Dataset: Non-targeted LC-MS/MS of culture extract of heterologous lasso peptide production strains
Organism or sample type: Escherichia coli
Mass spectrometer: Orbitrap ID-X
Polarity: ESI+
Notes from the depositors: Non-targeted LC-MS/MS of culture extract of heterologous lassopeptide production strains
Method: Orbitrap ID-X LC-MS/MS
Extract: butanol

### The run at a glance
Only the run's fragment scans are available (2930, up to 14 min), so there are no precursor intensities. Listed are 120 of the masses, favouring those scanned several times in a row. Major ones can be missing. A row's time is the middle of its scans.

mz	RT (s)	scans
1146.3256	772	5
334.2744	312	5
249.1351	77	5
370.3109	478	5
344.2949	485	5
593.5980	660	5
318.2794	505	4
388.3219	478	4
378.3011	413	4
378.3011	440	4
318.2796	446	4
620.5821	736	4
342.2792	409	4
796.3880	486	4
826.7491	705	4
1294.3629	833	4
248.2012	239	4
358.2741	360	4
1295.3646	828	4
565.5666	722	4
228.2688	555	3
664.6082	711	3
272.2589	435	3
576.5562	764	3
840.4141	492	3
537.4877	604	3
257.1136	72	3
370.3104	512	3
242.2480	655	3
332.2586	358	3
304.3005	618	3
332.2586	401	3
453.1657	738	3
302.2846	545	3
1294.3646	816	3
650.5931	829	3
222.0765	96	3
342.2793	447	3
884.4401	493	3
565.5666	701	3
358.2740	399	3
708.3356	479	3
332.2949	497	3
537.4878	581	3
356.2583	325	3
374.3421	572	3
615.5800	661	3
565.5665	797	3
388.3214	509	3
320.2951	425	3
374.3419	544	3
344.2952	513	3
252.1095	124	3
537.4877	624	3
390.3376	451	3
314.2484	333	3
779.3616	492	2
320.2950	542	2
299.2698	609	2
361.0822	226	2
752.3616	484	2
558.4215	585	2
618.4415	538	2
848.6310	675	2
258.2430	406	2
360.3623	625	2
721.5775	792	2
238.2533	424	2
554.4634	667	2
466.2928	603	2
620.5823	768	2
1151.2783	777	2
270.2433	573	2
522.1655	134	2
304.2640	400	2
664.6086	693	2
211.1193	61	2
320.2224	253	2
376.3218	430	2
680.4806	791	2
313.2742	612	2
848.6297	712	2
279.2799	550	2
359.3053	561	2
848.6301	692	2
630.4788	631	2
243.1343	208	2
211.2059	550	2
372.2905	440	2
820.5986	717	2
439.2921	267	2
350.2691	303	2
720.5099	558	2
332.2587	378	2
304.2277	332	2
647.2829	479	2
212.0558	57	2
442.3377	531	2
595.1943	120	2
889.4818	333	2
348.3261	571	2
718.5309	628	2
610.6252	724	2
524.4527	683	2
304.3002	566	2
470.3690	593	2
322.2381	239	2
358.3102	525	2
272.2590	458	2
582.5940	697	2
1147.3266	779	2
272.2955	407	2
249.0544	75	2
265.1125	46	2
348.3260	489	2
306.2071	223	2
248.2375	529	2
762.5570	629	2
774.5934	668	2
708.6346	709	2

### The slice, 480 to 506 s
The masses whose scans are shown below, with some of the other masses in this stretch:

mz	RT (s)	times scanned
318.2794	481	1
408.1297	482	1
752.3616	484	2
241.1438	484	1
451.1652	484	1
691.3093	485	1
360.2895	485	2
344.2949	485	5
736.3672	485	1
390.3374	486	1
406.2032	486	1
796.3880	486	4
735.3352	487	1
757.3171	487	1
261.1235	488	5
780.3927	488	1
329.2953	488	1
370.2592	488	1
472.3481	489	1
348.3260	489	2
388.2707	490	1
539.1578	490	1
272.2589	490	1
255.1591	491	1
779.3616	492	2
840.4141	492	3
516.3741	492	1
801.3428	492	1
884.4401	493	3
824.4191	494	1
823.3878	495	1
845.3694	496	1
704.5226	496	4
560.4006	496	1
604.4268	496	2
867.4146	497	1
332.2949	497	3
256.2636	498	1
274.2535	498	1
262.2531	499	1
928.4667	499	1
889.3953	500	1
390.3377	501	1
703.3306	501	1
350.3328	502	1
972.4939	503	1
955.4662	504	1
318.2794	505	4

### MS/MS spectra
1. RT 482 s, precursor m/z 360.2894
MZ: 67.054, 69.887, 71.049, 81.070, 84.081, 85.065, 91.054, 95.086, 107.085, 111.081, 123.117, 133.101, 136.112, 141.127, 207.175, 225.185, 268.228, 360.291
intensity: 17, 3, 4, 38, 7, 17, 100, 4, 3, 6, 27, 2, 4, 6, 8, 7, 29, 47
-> The ion is C23H38NO2+. (p = 0.95). Likely class: Benzene and substituted derivatives.
Fragment ions: m/z 67.054 C5H7+; m/z 81.070 C6H9+; m/z 84.081 C5H10N+; m/z 85.065 C5H9O+; m/z 91.054 C7H7+; m/z 95.086 C7H11+; m/z 111.081 C7H11O+; m/z 123.117 C9H15+; m/z 136.112 C9H14N+; m/z 141.127 C9H17O+; m/z 207.175 C14H23O+; m/z 225.185 C14H25O2+; m/z 268.228 C16H30NO2+ loss of C7H8; m/z 360.291 C23H38NO2+ (precursor)

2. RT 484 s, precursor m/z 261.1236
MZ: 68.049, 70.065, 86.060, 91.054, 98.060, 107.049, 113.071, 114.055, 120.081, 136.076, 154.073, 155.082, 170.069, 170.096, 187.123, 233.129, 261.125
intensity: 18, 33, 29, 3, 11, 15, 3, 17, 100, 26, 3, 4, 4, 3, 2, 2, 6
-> C14H17N2O3+; most likely C14H16N2O3 as [M+H]+. No structure assigned. (p = 0.94). Likely class: Carboxylic acids and derivatives.
Fragment ions: m/z 68.049 C4H6N+; m/z 70.065 C4H8N+; m/z 86.060 C4H8NO+; m/z 98.060 C5H8NO+; m/z 107.049 C7H7O+; m/z 114.055 C5H8NO2+; m/z 120.081 C8H10N+; m/z 136.076 C8H10NO+; m/z 261.125 C14H17N2O3+ (precursor)

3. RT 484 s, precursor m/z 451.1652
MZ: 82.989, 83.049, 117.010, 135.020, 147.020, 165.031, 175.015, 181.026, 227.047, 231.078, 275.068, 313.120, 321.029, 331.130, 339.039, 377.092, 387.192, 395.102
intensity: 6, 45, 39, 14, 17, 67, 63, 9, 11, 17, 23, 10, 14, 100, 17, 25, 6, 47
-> Tentative composition C19H33O8P2+. (p = 0.61).
Fragment ions: m/z 82.989 H4O3P+; m/z 83.049 C5H7O+; m/z 135.020 C4H8O3P+; m/z 147.020 C5H8O3P+; m/z 165.031 C5H10O4P+; m/z 175.015 C6H8O4P+; m/z 181.026 C5H10O5P+; m/z 227.047 C10H12O4P+; m/z 231.078 C10H16O4P+; m/z 313.120 C15H22O5P+; m/z 321.029 C11H15O7P2+; m/z 339.039 C11H17O8P2+; m/z 377.092 C15H23O7P2+ loss of C4H10O; m/z 395.102 C15H25O8P2+ loss of C4H8

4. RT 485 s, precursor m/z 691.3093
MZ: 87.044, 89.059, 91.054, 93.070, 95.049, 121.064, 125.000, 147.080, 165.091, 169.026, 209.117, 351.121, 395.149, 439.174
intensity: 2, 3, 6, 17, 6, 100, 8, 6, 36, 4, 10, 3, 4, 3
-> Ranked ion formulas (unconfirmed): C37H48NaO11+ 0.32. By mass alone: 165.091 C10H13O2+, 121.064 C8H9O+, 95.049 C6H7O+, 93.070 C7H9+, 91.054 C7H7+.

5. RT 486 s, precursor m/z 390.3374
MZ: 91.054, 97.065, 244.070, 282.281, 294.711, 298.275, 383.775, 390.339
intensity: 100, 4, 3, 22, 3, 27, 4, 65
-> The ion is C25H44NO2+. (p = 0.98).
Fragment ions: m/z 91.054 C7H7+; m/z 390.339 C25H44NO2+ (precursor)
Possible structures for C25H44NO2 [M]+ (probability): benzyl-bis(2-hydroxyethyl)-[(E)-tetradec-1-enyl]azanium, CCCCCCCCCCCCC=C[N+](CCO)(CCO)Cc1ccccc1 (0.16); C[N+](C)(CCCCCCCCCCCCCCCC(=O)O)Cc1ccccc1 (in silico) (0.14); other (0.70)

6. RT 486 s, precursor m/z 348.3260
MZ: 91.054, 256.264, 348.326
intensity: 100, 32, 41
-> C23H42NO+; most likely C23H42NO as [M]+. No structure assigned. (p = 0.90). Likely class: Benzene and substituted derivatives.
Fragment ions: m/z 91.054 C7H7+; m/z 256.264 C16H34NO+ loss of C7H8; m/z 348.326 C23H42NO+ (precursor)
Possible structures for C23H42NO [M]+ (probability): CCCCCCCCCCCCC(O)C[N+](C)(C)Cc1ccccc1 (in silico) (0.16); other (0.84)

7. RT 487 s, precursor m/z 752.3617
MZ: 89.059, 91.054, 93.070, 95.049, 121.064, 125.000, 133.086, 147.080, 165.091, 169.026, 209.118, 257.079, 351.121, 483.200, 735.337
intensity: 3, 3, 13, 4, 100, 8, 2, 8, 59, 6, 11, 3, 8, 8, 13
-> By mass alone: 165.091 C10H13O2+, 121.064 C8H9O+, 93.070 C7H9+.

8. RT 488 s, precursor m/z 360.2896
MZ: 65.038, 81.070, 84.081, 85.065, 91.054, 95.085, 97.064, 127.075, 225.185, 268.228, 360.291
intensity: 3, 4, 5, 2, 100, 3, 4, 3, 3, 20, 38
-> The ion is C23H38NO2+. (p = 1.00). Likely class: Benzene and substituted derivatives.
Fragment ions: m/z 84.081 C5H10N+; m/z 91.054 C7H7+; m/z 360.291 C23H38NO2+ (precursor)

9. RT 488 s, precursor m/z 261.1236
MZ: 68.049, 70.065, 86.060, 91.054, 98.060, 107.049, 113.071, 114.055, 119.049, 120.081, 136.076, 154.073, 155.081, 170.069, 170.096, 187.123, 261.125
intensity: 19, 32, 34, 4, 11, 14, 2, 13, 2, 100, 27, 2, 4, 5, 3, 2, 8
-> C14H17N2O3+; most likely C14H16N2O3 as [M+H]+. No structure assigned. (p = 0.94). Likely class: Carboxylic acids and derivatives.
Fragment ions: m/z 68.049 C4H6N+; m/z 70.065 C4H8N+; m/z 86.060 C4H8NO+; m/z 91.054 C7H7+; m/z 98.060 C5H8NO+; m/z 107.049 C7H7O+; m/z 114.055 C5H8NO2+; m/z 120.081 C8H10N+; m/z 136.076 C8H10NO+; m/z 261.125 C14H17N2O3+ (precursor)

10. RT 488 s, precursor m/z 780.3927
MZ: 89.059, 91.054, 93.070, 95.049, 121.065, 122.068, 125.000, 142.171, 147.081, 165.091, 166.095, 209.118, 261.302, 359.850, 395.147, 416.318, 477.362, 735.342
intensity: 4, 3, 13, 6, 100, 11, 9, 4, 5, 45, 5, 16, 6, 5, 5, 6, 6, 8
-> By mass alone: 165.091 C10H13O2+, 121.065 C8H9O+, 95.049 C6H7O+, 93.070 C7H9+.

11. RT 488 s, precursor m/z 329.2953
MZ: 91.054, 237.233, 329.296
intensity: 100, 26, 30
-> C22H37N2+; most likely C22H36N2 as [M+H]+. No structure assigned. (p = 0.88). Likely class: Benzene and substituted derivatives.
Fragment ions: m/z 91.054 C7H7+; m/z 237.233 C15H29N2+ loss of C7H8; m/z 329.296 C22H37N2+ (precursor)

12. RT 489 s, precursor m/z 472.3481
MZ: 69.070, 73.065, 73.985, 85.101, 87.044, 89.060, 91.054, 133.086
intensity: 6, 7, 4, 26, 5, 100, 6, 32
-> Tentatively CCCCCCOCCOCCOCCOCCOCCOCCOCCOCCO (C22H46O9, [M+NH4]+). (p = 0.57). Likely class: Organooxygen compounds.
Fragment ions: m/z 69.070 C5H9+; m/z 73.065 C4H9O+; m/z 85.101 C6H13+; m/z 87.044 C4H7O2+; m/z 89.060 C4H9O2+; m/z 91.054 C7H7+; m/z 133.086 C6H13O3+
Possible structures for C22H46O9 [M+NH4]+ (probability): CCCCCCOCCOCCOCCOCCOCCOCCOCCOCCO (0.57); CCC(C)CCOCCOCCOCCOCCOCCOCCOCCOCCO (0.08); other (0.35)

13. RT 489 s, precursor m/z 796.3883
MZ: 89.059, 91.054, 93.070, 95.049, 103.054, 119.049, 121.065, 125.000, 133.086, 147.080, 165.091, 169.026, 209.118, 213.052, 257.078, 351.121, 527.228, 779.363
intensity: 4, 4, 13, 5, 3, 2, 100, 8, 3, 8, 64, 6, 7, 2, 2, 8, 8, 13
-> By mass alone: 165.091 C10H13O2+, 121.065 C8H9O+, 95.049 C6H7O+, 93.070 C7H9+.

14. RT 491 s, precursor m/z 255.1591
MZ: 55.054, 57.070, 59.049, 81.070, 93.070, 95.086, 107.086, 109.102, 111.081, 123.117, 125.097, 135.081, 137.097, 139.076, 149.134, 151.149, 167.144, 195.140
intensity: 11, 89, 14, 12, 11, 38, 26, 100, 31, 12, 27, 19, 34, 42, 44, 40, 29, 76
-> Mass differences fit C5H8O4 to 123.117, C6H10O4 to 109.102. By mass alone: 123.117 C9H15+, 93.070 C7H9+, 81.070 C6H9+, 59.049 C3H7O+, 57.070 C4H9+, 55.054 C4H7+.

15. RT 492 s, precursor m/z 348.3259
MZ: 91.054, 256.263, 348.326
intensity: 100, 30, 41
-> C23H42NO+; most likely C23H42NO as [M]+. No structure assigned. (p = 0.90). Likely class: Benzene and substituted derivatives.
Fragment ions: m/z 91.054 C7H7+; m/z 256.263 C16H34NO+ loss of C7H8; m/z 348.326 C23H42NO+ (precursor)
Possible structures for C23H42NO [M]+ (probability): CCCCCCCCCCCCC(O)C[N+](C)(C)Cc1ccccc1 (in silico) (0.16); other (0.84)

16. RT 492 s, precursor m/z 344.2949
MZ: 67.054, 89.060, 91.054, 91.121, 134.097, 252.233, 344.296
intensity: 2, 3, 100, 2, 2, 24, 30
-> The ion is C23H38NO+. (p = 1.00).
Fragment ions: m/z 91.054 C7H7+; m/z 252.233 C16H30NO+ loss of C7H8; m/z 344.296 C23H38NO+ (precursor)

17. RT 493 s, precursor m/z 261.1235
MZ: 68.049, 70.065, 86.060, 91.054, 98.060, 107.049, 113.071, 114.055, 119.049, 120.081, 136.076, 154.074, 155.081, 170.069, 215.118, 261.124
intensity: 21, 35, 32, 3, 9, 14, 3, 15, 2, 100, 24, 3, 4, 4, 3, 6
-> C14H17N2O3+; most likely C14H16N2O3 as [M+H]+. No structure assigned. (p = 0.94). Likely class: Carboxylic acids and derivatives.
Fragment ions: m/z 68.049 C4H6N+; m/z 70.065 C4H8N+; m/z 86.060 C4H8NO+; m/z 98.060 C5H8NO+; m/z 107.049 C7H7O+; m/z 114.055 C5H8NO2+; m/z 120.081 C8H10N+; m/z 136.076 C8H10NO+; m/z 261.124 C14H17N2O3+ (precursor)

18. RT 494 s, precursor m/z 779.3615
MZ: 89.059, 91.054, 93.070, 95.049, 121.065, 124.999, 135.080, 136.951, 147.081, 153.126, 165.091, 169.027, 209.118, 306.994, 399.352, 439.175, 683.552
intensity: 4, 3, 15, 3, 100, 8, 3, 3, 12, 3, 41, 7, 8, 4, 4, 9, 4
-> By mass alone: 165.091 C10H13O2+, 121.065 C8H9O+, 93.070 C7H9+.

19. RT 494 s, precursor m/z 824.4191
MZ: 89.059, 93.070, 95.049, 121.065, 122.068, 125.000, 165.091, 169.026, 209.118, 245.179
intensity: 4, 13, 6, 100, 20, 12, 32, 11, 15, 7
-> By mass alone: 165.091 C10H13O2+, 121.065 C8H9O+, 95.049 C6H7O+, 93.070 C7H9+.

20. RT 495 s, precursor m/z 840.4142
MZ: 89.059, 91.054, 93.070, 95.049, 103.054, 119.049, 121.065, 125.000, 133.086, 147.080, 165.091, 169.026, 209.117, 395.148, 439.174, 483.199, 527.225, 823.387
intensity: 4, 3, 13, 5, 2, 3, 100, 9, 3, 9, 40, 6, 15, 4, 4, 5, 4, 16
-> Mass differences fit NH3 to 823.387. By mass alone: 165.091 C10H13O2+, 121.065 C8H9O+, 93.070 C7H9+.

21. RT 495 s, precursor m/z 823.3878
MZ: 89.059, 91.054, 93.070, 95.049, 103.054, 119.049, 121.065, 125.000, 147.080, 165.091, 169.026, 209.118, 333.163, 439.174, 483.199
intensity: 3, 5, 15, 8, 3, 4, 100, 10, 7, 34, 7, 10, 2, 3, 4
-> By mass alone: 165.091 C10H13O2+, 121.065 C8H9O+, 95.049 C6H7O+, 93.070 C7H9+, 91.054 C7H7+.

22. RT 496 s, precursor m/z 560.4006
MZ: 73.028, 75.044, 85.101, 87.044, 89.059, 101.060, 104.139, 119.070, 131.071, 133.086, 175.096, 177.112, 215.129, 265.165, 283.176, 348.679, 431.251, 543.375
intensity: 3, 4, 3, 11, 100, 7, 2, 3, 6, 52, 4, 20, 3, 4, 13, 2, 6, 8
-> C26H58NO11+; most likely C26H54O11 as [M+NH4]+. No structure assigned. (p = 0.76). Likely class: Organooxygen compounds.
Fragment ions: m/z 87.044 C4H7O2+; m/z 89.059 C4H9O2+; m/z 101.060 C5H9O2+; m/z 131.071 C6H11O3+; m/z 133.086 C6H13O3+; m/z 175.096 C8H15O4+; m/z 177.112 C8H17O4+
Possible structures for C26H54O11 [M+NH4]+ (probability): CC(CO)OCC(C)OCC(C)OCC(C)OCC(C)OCC(C)OCCOCCOCCOCCO (in silico) (0.12); CC(O)COC(C)COC(C)COC(C)COC(C)COC(C)COCCOCCOCCOCCO (in silico) (0.04); other (0.84)

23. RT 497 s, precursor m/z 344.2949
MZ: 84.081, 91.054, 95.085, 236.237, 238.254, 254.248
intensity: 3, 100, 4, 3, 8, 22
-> Tentative composition C23H38NO+. (p = 0.77).
Fragment ions: m/z 91.054 C7H7+; m/z 95.085 C7H11+; m/z 254.248 C16H32NO+ loss of C7H6

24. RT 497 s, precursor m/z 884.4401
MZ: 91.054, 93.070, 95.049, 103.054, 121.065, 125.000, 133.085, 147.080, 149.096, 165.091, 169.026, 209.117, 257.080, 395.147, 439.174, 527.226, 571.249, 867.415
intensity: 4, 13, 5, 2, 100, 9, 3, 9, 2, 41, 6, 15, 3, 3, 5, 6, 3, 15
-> By mass alone: 165.091 C10H13O2+, 121.065 C8H9O+, 95.049 C6H7O+, 93.070 C7H9+.

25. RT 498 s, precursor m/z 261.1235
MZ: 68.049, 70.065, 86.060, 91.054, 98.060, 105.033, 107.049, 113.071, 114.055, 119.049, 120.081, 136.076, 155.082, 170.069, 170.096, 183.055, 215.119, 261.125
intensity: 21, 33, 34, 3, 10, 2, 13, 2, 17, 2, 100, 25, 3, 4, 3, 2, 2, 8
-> C14H17N2O3+; most likely C14H16N2O3 as [M+H]+. No structure assigned. (p = 0.94). Likely class: Carboxylic acids and derivatives.
Fragment ions: m/z 68.049 C4H6N+; m/z 70.065 C4H8N+; m/z 86.060 C4H8NO+; m/z 98.060 C5H8NO+; m/z 107.049 C7H7O+; m/z 114.055 C5H8NO2+; m/z 120.081 C8H10N+; m/z 136.076 C8H10NO+; m/z 261.125 C14H17N2O3+ (precursor)

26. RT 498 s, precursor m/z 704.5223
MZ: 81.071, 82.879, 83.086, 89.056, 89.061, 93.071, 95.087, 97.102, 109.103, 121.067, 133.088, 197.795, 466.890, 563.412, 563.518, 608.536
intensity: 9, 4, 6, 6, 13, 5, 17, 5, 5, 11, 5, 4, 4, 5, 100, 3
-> C38H75NO8P+; most likely C38H74NO8P as [M+H]+. No structure assigned. (p = 0.82). Likely class: Glycerophospholipids.
Fragment ions: m/z 97.102 C7H13+
Possible structures for C38H74NO8P [M+H]+ (probability): CCCCCCCCCCCCCCCC(=O)OCC(COP(=O)(O)OCCN)OC(=O)CCCCCCCC1CC1CCCCCC (0.11); CCCCCCCCCCCCCCCC(=O)OC(COC(=O)CCCCCCCC1CC1CCCCCC)COP(=O)(O)OCCN (0.05); other (0.84)

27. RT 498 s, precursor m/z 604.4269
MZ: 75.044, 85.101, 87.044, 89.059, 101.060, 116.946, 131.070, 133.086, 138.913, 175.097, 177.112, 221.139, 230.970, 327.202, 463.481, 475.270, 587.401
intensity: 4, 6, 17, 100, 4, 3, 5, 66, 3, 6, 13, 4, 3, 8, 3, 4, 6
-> C28H62NO12+; most likely C28H58O12 as [M+NH4]+. No structure assigned. (p = 0.91). Likely class: Organooxygen compounds.
Fragment ions: m/z 85.101 C6H13+; m/z 87.044 C4H7O2+; m/z 89.059 C4H9O2+; m/z 131.070 C6H11O3+; m/z 133.086 C6H13O3+; m/z 175.097 C8H15O4+; m/z 177.112 C8H17O4+; m/z 327.202 C14H31O8+; m/z 587.401 C28H59O12+ loss of NH3
Possible structures for C28H58O12 [M+NH4]+ (probability): CC(CO)OCC(C)OCC(C)OCC(C)OCC(C)OCC(C)OCCOCCOCCOCCOCCO (in silico) (0.09); CC(O)COC(C)COC(C)COC(C)COC(C)COC(C)COCCOCCOCCOCCOCCO (in silico) (0.04); other (0.87)

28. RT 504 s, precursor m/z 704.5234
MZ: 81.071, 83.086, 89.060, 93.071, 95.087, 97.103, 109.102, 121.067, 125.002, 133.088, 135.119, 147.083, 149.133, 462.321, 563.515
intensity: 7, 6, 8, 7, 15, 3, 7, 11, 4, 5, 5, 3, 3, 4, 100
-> The ion is C38H75NO8P+. (p = 0.91). Likely class: Glycerophospholipids.
Fragment ions: m/z 81.071 C6H9+; m/z 83.086 C6H11+; m/z 563.515 C33H72O4P+

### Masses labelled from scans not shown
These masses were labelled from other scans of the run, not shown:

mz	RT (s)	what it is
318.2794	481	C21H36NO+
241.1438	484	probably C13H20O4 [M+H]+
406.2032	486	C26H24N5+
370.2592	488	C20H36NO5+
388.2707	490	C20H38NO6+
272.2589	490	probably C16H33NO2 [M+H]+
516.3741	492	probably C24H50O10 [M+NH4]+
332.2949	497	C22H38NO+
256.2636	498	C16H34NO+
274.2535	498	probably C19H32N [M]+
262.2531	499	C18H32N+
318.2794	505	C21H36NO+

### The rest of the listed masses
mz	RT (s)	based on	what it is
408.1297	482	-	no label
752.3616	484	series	likely a PEG-type polymer or detergent, in a series 44.026 Da apart in neutral mass
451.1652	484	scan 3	tentatively C19H33O8P2+
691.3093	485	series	likely a PEG-type polymer or detergent, in a series 44.026 Da apart in neutral mass
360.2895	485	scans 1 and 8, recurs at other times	C23H38NO2+ (perhaps background, or a peak's tail)
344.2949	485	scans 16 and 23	C23H38NO+
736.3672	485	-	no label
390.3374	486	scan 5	C25H44NO2+
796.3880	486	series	likely a PEG-type polymer or detergent, in a series 44.026 Da apart in neutral mass
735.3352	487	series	likely a PEG-type polymer or detergent, in a series 44.026 Da apart in neutral mass
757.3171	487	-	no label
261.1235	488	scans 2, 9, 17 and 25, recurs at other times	probably C14H16N2O3 [M+H]+ (perhaps background, or a peak's tail)
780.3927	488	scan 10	no label
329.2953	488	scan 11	probably C22H36N2 [M+H]+
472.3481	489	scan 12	tentatively CCCCCCOCCOCCOCCOCCOCCOCCOCCOCCO, C22H46O9 [M+NH4]+, usually a lab contaminant
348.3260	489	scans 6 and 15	probably C23H42NO [M]+
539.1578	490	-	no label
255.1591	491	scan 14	no label
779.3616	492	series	likely a PEG-type polymer or detergent, in a series 44.026 Da apart in neutral mass
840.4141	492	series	likely a PEG-type polymer or detergent, in a series 44.026 Da apart in neutral mass
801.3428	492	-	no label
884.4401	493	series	likely a PEG-type polymer or detergent, in a series 44.026 Da apart in neutral mass
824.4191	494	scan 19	no label
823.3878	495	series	likely a PEG-type polymer or detergent, in a series 44.026 Da apart in neutral mass
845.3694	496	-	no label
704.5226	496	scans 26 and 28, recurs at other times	probably C38H74NO8P [M+H]+ (perhaps background, or a peak's tail)
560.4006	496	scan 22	probably C26H54O11 [M+NH4]+
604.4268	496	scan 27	probably C28H58O12 [M+NH4]+
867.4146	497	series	likely a PEG-type polymer or detergent, in a series 44.026 Da apart in neutral mass
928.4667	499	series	likely a PEG-type polymer or detergent, in a series 44.026 Da apart in neutral mass
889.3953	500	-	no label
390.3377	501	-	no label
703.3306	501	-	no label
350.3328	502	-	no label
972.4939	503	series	likely a PEG-type polymer or detergent, in a series 44.026 Da apart in neutral mass
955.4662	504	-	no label